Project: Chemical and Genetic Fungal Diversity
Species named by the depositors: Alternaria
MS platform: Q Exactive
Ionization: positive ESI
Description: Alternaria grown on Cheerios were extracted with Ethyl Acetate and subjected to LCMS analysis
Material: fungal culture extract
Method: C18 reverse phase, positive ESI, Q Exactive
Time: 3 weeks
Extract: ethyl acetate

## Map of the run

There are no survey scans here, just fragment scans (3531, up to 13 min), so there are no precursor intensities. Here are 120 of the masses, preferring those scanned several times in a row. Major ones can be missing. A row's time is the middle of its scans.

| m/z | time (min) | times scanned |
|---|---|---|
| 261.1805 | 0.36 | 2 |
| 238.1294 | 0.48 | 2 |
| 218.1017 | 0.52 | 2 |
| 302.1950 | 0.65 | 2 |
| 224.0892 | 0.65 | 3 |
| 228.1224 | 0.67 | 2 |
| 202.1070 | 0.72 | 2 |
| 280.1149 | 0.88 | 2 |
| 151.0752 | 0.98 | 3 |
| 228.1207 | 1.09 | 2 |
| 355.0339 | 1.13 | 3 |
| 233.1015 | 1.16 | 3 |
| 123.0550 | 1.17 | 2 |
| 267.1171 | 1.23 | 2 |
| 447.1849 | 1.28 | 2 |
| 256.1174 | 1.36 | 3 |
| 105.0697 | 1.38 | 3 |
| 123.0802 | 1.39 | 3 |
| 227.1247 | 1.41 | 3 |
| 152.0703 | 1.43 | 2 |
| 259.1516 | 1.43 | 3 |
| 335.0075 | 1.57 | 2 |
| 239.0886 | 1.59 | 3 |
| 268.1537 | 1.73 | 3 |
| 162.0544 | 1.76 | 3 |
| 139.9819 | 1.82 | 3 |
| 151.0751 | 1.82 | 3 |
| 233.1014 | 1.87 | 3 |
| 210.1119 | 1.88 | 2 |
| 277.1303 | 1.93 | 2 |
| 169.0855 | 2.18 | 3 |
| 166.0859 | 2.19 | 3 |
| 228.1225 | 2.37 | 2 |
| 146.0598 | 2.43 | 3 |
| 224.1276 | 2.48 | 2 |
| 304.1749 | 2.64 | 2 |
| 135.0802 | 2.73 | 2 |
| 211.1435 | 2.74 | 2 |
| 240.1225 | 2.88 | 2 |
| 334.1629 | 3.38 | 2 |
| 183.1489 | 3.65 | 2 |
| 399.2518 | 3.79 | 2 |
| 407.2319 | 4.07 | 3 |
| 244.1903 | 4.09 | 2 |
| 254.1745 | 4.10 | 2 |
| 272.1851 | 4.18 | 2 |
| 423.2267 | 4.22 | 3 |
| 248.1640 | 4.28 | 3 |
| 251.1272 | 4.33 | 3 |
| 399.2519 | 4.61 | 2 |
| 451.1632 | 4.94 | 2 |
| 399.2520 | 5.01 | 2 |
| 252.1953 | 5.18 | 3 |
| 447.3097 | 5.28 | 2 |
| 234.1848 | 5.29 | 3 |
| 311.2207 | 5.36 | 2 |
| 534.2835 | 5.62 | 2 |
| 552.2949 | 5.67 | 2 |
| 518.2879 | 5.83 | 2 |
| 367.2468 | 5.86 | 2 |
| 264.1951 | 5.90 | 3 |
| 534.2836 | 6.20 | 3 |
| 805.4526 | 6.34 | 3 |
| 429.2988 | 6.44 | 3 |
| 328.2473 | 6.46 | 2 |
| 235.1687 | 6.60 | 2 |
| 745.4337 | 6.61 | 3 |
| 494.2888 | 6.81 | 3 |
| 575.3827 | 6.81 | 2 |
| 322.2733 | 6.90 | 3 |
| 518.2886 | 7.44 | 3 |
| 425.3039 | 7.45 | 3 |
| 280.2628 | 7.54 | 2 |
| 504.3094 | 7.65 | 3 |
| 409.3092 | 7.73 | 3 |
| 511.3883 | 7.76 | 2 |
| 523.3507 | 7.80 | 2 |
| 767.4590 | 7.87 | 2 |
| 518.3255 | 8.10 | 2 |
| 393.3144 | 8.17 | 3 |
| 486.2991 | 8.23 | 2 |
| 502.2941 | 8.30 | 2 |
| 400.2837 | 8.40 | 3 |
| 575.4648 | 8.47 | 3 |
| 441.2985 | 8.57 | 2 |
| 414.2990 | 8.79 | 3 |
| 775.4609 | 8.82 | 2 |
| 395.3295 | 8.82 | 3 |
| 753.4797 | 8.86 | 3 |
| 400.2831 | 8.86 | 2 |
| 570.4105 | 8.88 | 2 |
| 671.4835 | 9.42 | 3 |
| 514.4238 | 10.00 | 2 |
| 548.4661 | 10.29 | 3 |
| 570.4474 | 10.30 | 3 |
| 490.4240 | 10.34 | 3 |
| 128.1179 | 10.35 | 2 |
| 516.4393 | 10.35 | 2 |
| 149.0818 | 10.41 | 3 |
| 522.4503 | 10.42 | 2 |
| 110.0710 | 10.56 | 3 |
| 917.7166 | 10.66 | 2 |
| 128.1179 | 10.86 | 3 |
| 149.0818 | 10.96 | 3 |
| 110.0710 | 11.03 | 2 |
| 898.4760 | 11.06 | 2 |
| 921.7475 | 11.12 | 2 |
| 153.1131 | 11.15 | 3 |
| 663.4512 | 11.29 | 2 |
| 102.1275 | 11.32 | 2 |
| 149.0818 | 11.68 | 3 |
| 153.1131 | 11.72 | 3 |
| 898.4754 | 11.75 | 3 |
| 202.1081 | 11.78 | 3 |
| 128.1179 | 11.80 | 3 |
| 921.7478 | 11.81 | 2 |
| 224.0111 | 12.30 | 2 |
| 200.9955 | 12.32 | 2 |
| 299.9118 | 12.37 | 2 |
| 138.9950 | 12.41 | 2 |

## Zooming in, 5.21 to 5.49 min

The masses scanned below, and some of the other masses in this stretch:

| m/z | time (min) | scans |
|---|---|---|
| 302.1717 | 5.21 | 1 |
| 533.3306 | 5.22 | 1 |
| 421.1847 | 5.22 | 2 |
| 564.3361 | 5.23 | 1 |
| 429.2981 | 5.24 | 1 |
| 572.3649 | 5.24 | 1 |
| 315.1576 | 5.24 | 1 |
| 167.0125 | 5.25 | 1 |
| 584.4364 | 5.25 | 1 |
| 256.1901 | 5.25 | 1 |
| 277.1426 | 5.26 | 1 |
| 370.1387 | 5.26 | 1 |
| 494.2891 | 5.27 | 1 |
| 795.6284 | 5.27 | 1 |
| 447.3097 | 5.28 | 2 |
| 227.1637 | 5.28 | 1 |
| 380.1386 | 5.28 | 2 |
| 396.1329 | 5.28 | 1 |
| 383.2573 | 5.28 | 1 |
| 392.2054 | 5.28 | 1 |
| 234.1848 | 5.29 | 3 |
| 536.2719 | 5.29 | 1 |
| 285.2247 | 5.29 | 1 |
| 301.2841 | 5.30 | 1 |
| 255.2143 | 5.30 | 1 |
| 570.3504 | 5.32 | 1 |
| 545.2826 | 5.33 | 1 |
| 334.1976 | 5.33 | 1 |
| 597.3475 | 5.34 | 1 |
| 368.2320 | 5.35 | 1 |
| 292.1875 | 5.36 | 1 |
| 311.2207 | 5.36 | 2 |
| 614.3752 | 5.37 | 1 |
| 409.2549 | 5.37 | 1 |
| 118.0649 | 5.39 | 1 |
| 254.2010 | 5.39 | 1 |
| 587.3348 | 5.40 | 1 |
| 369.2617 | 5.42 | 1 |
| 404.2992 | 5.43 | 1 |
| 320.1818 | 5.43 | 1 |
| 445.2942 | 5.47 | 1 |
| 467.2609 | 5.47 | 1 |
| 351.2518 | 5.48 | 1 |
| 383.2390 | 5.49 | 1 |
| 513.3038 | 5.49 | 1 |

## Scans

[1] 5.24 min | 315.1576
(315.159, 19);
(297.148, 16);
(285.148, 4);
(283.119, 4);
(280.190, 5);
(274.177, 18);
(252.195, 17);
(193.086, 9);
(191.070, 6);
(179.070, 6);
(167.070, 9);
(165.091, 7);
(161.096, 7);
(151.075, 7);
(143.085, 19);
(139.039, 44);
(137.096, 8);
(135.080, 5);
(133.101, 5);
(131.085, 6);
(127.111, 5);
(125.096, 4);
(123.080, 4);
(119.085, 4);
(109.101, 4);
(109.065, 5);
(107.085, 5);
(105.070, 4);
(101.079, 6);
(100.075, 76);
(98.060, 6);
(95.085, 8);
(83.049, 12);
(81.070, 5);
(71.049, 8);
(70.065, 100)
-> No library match. No confident formula. Neutral losses: H2O to 297.148. By mass alone: 167.070 C9H11O3+, 165.091 C10H13O2+, 151.075 C9H11O2+, 143.085 C11H11+, 139.039 C7H7O3+, 137.096 C9H13O+, 131.085 C10H11+, 109.065 C7H9O+, 107.085 C8H11+, 100.075 C5H10NO+, 98.060 C5H8NO+, 95.085 C7H11+, 83.049 C5H7O+, 81.070 C6H9+, 71.049 C4H7O+, 70.065 C4H8N+.

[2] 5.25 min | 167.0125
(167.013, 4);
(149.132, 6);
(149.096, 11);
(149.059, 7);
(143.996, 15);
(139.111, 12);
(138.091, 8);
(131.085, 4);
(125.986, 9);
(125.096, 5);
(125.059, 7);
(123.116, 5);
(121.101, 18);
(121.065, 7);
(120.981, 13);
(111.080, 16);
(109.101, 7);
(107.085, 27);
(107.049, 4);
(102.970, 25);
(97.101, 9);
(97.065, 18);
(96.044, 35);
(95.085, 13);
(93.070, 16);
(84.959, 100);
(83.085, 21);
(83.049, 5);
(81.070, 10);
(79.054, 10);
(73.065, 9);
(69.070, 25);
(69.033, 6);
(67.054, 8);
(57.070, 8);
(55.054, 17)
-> Likely inorganic or metal-containing ion. A better scan would help confirm this.

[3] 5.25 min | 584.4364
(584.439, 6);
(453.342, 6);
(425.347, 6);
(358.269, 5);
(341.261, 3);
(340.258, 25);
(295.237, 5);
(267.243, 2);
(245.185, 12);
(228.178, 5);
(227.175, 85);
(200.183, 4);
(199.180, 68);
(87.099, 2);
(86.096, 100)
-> [M+H]+ of C30H57N5O6; a weak lead is CC(C)CC(N)C(=O)NC(CC(C)C)C(=O)NC(CC(C)C)C(=O)NC(CC(C)C)C(=O)NC(CC(C)C)C(=O)O or something close to it.
Peak assignments: 584.439 precursor; 453.342 C24H45N4O4+ loss of C6H13NO2; 425.347 C23H45N4O3+ loss of C7H13NO3; 358.269 C18H36N3O4+; 340.258 C18H34N3O3+; 295.237 C17H31N2O2+; 245.185 C12H25N2O3+; 227.175 C12H23N2O2+; 199.180 C11H23N2O+; 86.096 C5H12N+
Possible structures for C30H57N5O6 [M+H]+ (probability): CC(C)CC(N)C(=O)NC(CC(C)C)C(=O)NC(CC(C)C)C(=O)NC(CC(C)C)C(=O)NC(CC(C)C)C(=O)O, p=24%; other, p=76%

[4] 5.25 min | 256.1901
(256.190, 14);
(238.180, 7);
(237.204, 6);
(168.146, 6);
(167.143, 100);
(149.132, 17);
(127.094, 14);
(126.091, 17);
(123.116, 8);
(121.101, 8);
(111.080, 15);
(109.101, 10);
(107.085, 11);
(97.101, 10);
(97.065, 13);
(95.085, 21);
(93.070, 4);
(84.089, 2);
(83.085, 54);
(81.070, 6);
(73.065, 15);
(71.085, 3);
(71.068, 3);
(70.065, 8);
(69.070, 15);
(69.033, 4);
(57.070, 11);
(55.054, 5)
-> Ion formula C14H26NO3+; adduct and structure open.
Peak assignments: 256.190 precursor; 238.180 C14H24NO2+ loss of H2O; 167.143 C11H19O+ loss of C3H7NO2; 149.132 C11H17+ loss of C3H9NO3; 126.091 C7H12NO+ loss of C7H14O2; 123.116 C9H15+ loss of C5H11NO3; 121.101 C9H13+ loss of C5H13NO3; 111.080 C7H11O+ loss of C7H15NO2; 109.101 C8H13+ loss of C6H13NO3; 107.085 C8H11+ loss of C6H15NO3; 97.101 C7H13+ loss of C7H13NO3; 97.065 C6H9O+ loss of C8H17NO2; 95.085 C7H11+ loss of C7H15NO3; 83.085 C6H11+ loss of C8H15NO3; 81.070 C6H9+ loss of C8H17NO3; 73.065 C4H9O+ loss of C10H17NO2; 70.065 C4H8N+ loss of C10H18O3; 69.070 C5H9+ loss of C9H17NO3; 69.033 C4H5O+ loss of C10H21NO2; 57.070 C4H9+ loss of C10H17NO3; 55.054 C4H7+

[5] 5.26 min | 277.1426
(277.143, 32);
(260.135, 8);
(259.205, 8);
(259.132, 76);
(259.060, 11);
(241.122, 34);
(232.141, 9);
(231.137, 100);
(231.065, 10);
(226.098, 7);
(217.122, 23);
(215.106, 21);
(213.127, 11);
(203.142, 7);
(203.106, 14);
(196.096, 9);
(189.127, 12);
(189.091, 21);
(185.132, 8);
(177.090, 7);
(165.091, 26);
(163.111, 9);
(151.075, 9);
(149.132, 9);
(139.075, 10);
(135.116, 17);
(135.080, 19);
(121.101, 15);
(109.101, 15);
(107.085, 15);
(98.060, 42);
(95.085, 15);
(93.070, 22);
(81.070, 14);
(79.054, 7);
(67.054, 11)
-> Ion formula C16H21O4+; adduct and structure open.
Peak assignments: 277.143 precursor; 259.132 C16H19O3+ loss of H2O; 241.122 C16H17O2+ loss of 2 H2O; 231.137 C15H19O2+ loss of CH2O2; 217.122 C14H17O2+ loss of C2H4O2; 215.106 C14H15O2+ loss of C2H6O2; 213.127 C15H17O+ loss of CH2O2 + H2O; 203.142 C14H19O+ loss of C2H2O3; 203.106 C13H15O2+ loss of C3H6O2; 189.127 C13H17O+ loss of C3H4O3; 189.091 C12H13O2+ loss of C4H8O2; 185.132 C14H17+ loss of C2H4O4; 177.090 C11H13O2+ loss of C5H8O2; 165.091 C10H13O2+ loss of C6H8O2; 163.111 C11H15O+ loss of C5H6O3; 151.075 C9H11O2+ loss of C7H10O2; 149.132 C11H17+ loss of C5H4O4; 139.075 C8H11O2+ loss of C8H10O2; 135.116 C10H15+ loss of C6H6O4; 135.080 C9H11O+ loss of C7H10O3; 121.101 C9H13+ loss of C7H8O4; 109.101 C8H13+ loss of C8H8O4; 107.085 C8H11+ loss of C8H10O4; 95.085 C7H11+ loss of C9H10O4; 93.070 C7H9+ loss of C9H12O4; 81.070 C6H9+ loss of C10H12O4; 79.054 C6H7+ loss of C10H14O4; 67.054 C5H7+
Possible structures (probability): CC1=C(C)C(=O)C(CCC2(C)CCC(=O)O2)=C(C)C1=O as [M+H]+, p=11%; CC(=CCC1=C(C)C(=O)C(C)=C(C)C1=O)CCC(=O)O as [M+H]+, p=7%; Tocopheronic acid, CC1=C(C)C(=O)C(CCC(C)(O)CCC(=O)O)=C(C)C1=O as [M+H-H2O]+, p=6%; other, p=76%

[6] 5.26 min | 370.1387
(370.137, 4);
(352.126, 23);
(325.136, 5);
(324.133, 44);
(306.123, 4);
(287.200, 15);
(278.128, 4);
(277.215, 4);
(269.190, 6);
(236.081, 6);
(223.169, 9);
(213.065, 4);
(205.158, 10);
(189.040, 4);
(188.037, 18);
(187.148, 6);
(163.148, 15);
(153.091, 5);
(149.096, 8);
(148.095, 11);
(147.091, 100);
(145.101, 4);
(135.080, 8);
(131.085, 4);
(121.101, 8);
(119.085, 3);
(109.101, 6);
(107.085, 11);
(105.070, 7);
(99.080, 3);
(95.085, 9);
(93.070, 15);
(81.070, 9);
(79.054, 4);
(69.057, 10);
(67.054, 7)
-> C19H20N3O5+; most likely C19H19N3O5 as [M+H]+. No structure assigned. A better scan would help confirm this.
Peak assignments: 370.137 precursor; 324.133 C18H18N3O3+ loss of CH2O2; 306.123 C18H16N3O2+ loss of CH2O2 + H2O; 278.128 C17H16N3O+ loss of C2H4O4; 236.081 C14H10N3O+ loss of C5H10O4; 213.065 C12H9N2O2+ loss of C7H11NO3; 153.091 C9H13O2+; 147.091 C9H11N2+; 135.080 C9H11O+; 121.101 C9H13+; 109.101 C8H13+; 107.085 C8H11+; 105.070 C8H9+; 95.085 C7H11+; 93.070 C7H9+; 81.070 C6H9+; 67.054 C5H7+

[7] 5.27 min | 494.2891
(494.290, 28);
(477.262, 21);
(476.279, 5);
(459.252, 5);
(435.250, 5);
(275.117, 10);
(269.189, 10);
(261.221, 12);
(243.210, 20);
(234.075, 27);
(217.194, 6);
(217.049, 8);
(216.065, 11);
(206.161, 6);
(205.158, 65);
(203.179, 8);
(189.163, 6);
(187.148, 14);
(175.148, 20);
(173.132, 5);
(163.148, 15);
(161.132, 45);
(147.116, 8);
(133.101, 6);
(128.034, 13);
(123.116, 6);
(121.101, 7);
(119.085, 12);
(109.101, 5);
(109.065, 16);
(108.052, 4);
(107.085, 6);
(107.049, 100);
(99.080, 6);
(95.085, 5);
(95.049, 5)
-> Ion formula C30H40NO5+; adduct and structure open.
Peak assignments: 494.290 precursor; 477.262 C30H37O5+ loss of NH3; 476.279 C30H38NO4+ loss of H2O; 459.252 C30H35O4+ loss of H2O + NH3; 269.189 C19H25O+; 261.221 C18H29O+; 243.210 C18H27+; 234.075 C12H12NO4+; 217.194 C16H25+; 217.049 C12H9O4+; 216.065 C12H10NO3+; 205.158 C14H21O+; 203.179 C15H23+; 189.163 C14H21+; 187.148 C14H19+; 175.148 C13H19+; 173.132 C13H17+; 163.148 C12H19+; 161.132 C12H17+; 147.116 C11H15+; 133.101 C10H13+; 128.034 C5H6NO3+; 123.116 C9H15+; 121.101 C9H13+; 119.085 C9H11+; 109.101 C8H13+; 109.065 C7H9O+; 107.085 C8H11+; 107.049 C7H7O+; 99.080 C6H11O+; 95.085 C7H11+; 95.049 C6H7O+

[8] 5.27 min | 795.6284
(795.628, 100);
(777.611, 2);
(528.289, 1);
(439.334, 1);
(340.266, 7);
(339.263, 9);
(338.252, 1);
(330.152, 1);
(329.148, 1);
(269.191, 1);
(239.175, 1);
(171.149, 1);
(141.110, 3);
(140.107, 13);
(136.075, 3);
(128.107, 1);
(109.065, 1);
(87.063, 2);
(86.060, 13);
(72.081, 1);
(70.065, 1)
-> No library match. No confident formula. By mass alone: 140.107 C8H14NO+, 136.075 C8H10NO+, 109.065 C7H9O+, 86.060 C4H8NO+, 70.065 C4H8N+.

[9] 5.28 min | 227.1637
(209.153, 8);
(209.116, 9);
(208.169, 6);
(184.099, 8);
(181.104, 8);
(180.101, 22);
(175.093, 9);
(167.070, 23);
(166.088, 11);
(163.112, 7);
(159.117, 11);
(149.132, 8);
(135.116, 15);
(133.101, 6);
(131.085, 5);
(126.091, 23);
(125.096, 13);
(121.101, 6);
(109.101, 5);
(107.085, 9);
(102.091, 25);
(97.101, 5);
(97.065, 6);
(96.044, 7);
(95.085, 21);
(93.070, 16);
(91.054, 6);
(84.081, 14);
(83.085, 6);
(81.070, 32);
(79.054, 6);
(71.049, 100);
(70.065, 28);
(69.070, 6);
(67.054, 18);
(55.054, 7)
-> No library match. No confident formula. By mass alone: 149.132 C11H17+, 135.116 C10H15+, 125.096 C8H13O+, 121.101 C9H13+, 107.085 C8H11+, 97.101 C7H13+, 97.065 C6H9O+, 95.085 C7H11+, 93.070 C7H9+, 83.085 C6H11+, 81.070 C6H9+, 79.054 C6H7+, 71.049 C4H7O+, 69.070 C5H9+, 67.054 C5H7+, 55.054 C4H7+.

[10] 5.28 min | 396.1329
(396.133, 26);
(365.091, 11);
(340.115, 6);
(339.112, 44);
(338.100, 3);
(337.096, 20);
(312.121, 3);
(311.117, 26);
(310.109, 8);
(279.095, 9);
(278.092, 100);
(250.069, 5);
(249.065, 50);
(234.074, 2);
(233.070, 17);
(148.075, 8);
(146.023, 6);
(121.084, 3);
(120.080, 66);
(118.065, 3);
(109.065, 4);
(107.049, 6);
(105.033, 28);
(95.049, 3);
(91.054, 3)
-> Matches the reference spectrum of 6'-methyl-3-phenylspiro[oxirane-2,7'-quinazolino[3,2-a][1,4]benzodiazepine]-5',13'-dione. Formula C24H17N3O3, ion [M+H]+, structure c1cccc2c1-n1c(nc3ccccc3c1=O)C1(OC1c1ccccc1)N(C)C2=O. Compound class: Organoheterocyclic compounds / Pyrimidodiazepines.
Peak assignments: 396.133 precursor; 365.091 C23H13N2O3+ loss of CH5N; 339.112 C22H15N2O2+ loss of C2H3NO; 337.096 C22H13N2O2+ loss of C2H5NO; 311.117 C21H15N2O+ loss of C3H3NO2; 278.092 C16H12N3O2+ loss of C8H6O; 249.065 C15H9N2O2+ loss of C9H9NO; 233.070 C15H9N2O+ loss of C9H9NO2; 148.075 C9H10NO+; 120.080 C8H10N+; 118.065 C8H8N+; 107.049 C7H7O+; 105.033 C7H5O+ benzoyl

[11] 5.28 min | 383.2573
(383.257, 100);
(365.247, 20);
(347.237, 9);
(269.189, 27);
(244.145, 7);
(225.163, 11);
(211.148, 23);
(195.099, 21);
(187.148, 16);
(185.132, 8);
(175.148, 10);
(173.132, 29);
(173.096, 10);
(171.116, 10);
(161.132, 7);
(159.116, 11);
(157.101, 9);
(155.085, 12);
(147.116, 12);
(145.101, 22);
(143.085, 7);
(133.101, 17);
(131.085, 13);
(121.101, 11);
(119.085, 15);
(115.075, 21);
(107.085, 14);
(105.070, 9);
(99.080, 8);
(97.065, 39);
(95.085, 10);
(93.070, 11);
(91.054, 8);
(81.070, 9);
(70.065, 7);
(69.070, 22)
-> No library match. No confident formula. Neutral losses: H2O to 365.247, 2 H2O to 347.237. By mass alone: 173.132 C13H17+, 171.116 C13H15+, 161.132 C12H17+, 159.116 C12H15+, 157.101 C12H13+, 155.085 C12H11+, 147.116 C11H15+, 145.101 C11H13+, 143.085 C11H11+, 133.101 C10H13+, 131.085 C10H11+, 121.101 C9H13+, 119.085 C9H11+, 115.075 C6H11O2+, 107.085 C8H11+, 105.070 C8H9+, 99.080 C6H11O+, 97.065 C6H9O+, 95.085 C7H11+, 93.070 C7H9+, 91.054 C7H7+, 81.070 C6H9+, 70.065 C4H8N+, 69.070 C5H9+.

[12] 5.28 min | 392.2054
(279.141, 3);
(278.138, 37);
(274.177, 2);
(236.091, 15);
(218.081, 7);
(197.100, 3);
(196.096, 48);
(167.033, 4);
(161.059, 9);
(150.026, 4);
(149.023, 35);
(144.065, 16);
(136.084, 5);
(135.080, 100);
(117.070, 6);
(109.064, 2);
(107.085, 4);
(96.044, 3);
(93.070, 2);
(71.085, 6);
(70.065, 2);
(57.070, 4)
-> Ion formula probably C21H30NO6+.
Peak assignments: 278.138 C15H20NO4+ loss of C6H10O2; 236.091 C12H14NO4+ loss of C9H16O2; 218.081 C12H12NO3+ loss of C9H18O3; 196.096 C10H14NO3+ loss of C11H16O3; 161.059 C10H9O2+; 149.023 C8H5O3+; 144.065 C6H10NO3+; 135.080 C9H11O+; 117.070 C9H9+; 107.085 C8H11+; 71.085 C5H11+; 57.070 C4H9+

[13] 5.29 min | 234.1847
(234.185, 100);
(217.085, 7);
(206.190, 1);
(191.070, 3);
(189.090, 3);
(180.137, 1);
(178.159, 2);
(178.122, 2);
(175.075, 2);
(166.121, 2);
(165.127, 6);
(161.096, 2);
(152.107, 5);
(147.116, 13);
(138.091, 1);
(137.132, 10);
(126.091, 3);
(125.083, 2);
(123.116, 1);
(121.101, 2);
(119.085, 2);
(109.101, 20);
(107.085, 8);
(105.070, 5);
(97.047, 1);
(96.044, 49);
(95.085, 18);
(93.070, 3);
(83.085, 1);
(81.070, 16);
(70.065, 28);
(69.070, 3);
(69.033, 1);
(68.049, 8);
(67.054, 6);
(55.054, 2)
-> C15H24NO+; most likely C15H23NO as [M+H]+. No structure assigned.
Peak assignments: 234.185 precursor; 166.121 C10H16NO+ loss of C5H8; 165.127 C11H17O+ loss of C4H7N; 152.107 C9H14NO+ loss of C6H10; 147.116 C11H15+ loss of C4H9NO; 137.132 C10H17+ loss of C5H7NO; 126.091 C7H12NO+ loss of C8H12; 109.101 C8H13+ loss of C7H11NO; 107.085 C8H11+ loss of C7H13NO; 105.070 C8H9+ loss of C7H15NO; 96.044 C5H6NO+ loss of C10H18; 95.085 C7H11+ loss of C8H13NO; 93.070 C7H9+ loss of C8H15NO; 81.070 C6H9+ loss of C9H15NO; 70.065 C4H8N+ loss of C11H16O; 69.070 C5H9+ loss of C10H15NO; 68.049 C4H6N+ loss of C11H18O; 67.054 C5H7+ loss of C10H17NO; 55.054 C4H7+ loss of C11H17NO

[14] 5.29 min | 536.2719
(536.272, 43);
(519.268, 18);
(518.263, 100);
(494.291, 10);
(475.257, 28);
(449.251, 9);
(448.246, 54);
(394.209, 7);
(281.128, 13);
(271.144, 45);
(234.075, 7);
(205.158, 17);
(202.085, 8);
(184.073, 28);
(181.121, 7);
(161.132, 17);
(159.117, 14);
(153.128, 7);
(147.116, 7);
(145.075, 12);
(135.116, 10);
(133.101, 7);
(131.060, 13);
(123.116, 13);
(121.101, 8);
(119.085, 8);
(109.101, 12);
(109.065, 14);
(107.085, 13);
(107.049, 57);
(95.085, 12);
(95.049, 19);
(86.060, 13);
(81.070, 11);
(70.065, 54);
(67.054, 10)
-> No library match. Candidate ion formulas, none certain: C28H39N3NaO6+, score 0.15. Neutral losses: H2O to 518.263. By mass alone: 161.132 C12H17+, 159.117 C12H15+, 153.128 C10H17O+, 147.116 C11H15+, 145.075 C9H9N2+, 135.116 C10H15+, 133.101 C10H13+, 131.060 C8H7N2+, 123.116 C9H15+, 121.101 C9H13+, 119.085 C9H11+, 109.101 C8H13+, 109.065 C7H9O+, 107.085 C8H11+, 107.049 C7H7O+, 95.085 C7H11+, 95.049 C6H7O+, 86.060 C4H8NO+, 81.070 C6H9+, 70.065 C4H8N+, 67.054 C5H7+.

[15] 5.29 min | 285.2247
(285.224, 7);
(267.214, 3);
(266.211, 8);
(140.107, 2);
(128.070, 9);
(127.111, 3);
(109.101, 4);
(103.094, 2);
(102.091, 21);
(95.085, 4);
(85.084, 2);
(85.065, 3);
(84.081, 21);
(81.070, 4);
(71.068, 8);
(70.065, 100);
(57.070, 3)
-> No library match. No confident formula. By mass alone: 102.091 C5H12NO+, 84.081 C5H10N+, 70.065 C4H8N+.

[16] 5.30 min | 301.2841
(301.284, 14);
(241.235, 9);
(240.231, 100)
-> Likely lauramidopropyl dimethylamine oxide, CCCCCCCCCCCC(=O)NCCC[N+](C)(C)[O-] or a close isomer (C17H36N2O2, [M+H]+).
Peak assignments: 301.284 precursor; 240.231 C15H30NO+ loss of C2H7NO

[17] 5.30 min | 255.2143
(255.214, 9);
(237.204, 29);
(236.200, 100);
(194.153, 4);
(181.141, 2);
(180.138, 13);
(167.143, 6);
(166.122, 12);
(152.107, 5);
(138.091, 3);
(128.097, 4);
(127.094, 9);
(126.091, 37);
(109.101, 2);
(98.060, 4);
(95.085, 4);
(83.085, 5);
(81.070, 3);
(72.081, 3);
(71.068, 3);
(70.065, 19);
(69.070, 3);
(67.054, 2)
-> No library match. No confident formula.

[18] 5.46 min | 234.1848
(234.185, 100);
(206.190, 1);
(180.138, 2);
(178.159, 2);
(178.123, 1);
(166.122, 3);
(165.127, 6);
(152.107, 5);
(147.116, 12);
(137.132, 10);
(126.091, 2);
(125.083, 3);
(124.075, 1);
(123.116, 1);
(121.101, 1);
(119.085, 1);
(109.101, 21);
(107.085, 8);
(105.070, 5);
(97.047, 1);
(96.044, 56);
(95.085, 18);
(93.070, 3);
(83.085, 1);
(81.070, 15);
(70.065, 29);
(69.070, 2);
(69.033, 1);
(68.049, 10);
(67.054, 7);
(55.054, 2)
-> C15H24NO+; most likely C15H23NO as [M+H]+. No structure assigned.
Peak assignments: 234.185 precursor; 166.122 C10H16NO+ loss of C5H8; 165.127 C11H17O+ loss of C4H7N; 152.107 C9H14NO+ loss of C6H10; 147.116 C11H15+ loss of C4H9NO; 137.132 C10H17+ loss of C5H7NO; 126.091 C7H12NO+ loss of C8H12; 109.101 C8H13+ loss of C7H11NO; 107.085 C8H11+ loss of C7H13NO; 105.070 C8H9+ loss of C7H15NO; 96.044 C5H6NO+ loss of C10H18; 95.085 C7H11+ loss of C8H13NO; 93.070 C7H9+ loss of C8H15NO; 81.070 C6H9+ loss of C9H15NO; 70.065 C4H8N+ loss of C11H16O; 68.049 C4H6N+ loss of C11H18O; 67.054 C5H7+ loss of C10H17NO

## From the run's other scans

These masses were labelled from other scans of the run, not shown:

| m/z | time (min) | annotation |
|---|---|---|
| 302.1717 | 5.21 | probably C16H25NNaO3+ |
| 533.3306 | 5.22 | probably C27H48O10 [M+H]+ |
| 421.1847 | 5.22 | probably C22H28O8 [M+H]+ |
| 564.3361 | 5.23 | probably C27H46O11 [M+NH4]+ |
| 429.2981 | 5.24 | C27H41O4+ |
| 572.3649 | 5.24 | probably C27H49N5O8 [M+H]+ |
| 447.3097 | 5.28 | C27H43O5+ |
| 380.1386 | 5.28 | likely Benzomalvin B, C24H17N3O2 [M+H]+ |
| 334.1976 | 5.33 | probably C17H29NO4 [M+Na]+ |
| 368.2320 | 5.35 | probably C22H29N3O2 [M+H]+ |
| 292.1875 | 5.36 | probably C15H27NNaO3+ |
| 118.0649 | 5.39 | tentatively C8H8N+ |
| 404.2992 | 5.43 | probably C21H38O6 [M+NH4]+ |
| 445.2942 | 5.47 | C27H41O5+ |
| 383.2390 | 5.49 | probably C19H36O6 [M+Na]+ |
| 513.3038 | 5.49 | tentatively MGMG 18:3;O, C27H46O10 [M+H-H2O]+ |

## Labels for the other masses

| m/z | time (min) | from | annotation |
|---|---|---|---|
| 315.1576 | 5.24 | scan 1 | unlabelled |
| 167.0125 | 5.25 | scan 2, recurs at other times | probably an inorganic or metal-containing ion (perhaps background, or a peak's tail) |
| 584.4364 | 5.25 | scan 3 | tentatively CC(C)CC(N)C(=O)NC(CC(C)C)C(=O)NC(CC(C)C)C(=O)NC(CC(C)C)C(=O)NC(CC(C)C)C(=O)O or an isomer, C30H57N5O6 [M+H]+ |
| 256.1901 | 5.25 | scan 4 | C14H26NO3+ |
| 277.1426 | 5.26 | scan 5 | C16H21O4+ |
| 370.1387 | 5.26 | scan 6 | probably C19H19N3O5 [M+H]+ |
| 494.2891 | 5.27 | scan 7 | C30H40NO5+ |
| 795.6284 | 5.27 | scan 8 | unlabelled |
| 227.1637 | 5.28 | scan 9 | unlabelled |
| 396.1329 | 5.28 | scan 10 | putatively 6'-methyl-3-phenylspiro[oxirane-2,7'-quinazolino[3,2-a][1,4]benzodiazepine]-5',13'-dione, C24H17N3O3 [M+H]+ |
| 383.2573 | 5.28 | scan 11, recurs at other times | unlabelled (perhaps background, or a peak's tail) |
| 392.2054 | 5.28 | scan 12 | tentatively C21H30NO6+ |
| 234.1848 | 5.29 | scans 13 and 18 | probably C15H23NO [M+H]+ |
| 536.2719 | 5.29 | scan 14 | unlabelled |
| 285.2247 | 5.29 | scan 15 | unlabelled |
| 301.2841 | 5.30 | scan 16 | likely lauramidopropyl dimethylamine oxide or an isomer, C17H36N2O2 [M+H]+, usually a lab contaminant |
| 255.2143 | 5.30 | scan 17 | unlabelled |
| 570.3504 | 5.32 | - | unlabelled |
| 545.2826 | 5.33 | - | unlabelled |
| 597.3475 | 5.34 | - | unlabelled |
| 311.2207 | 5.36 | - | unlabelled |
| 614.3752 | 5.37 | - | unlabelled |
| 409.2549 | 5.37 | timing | probably [M+Na]+ of the molecule that gives 404.2992 (C21H38O6) |
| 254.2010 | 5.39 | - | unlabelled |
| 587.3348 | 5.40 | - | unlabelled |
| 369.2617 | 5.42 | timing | probably [M+H-H2O]+ of the molecule that gives 404.2992 (C21H38O6) |
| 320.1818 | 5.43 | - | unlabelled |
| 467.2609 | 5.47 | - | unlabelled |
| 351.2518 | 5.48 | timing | probably [M+H-2H2O]+ of the molecule that gives 404.2992 (C21H38O6) |

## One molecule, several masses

- At 5.43 min, 4 masses probably come from one molecule, C21H38O6: 404.2992 [M+NH4]+, 409.2549 [M+Na]+, 369.2617 [M+H-H2O]+ and 351.2518 [M+H-2H2O]+.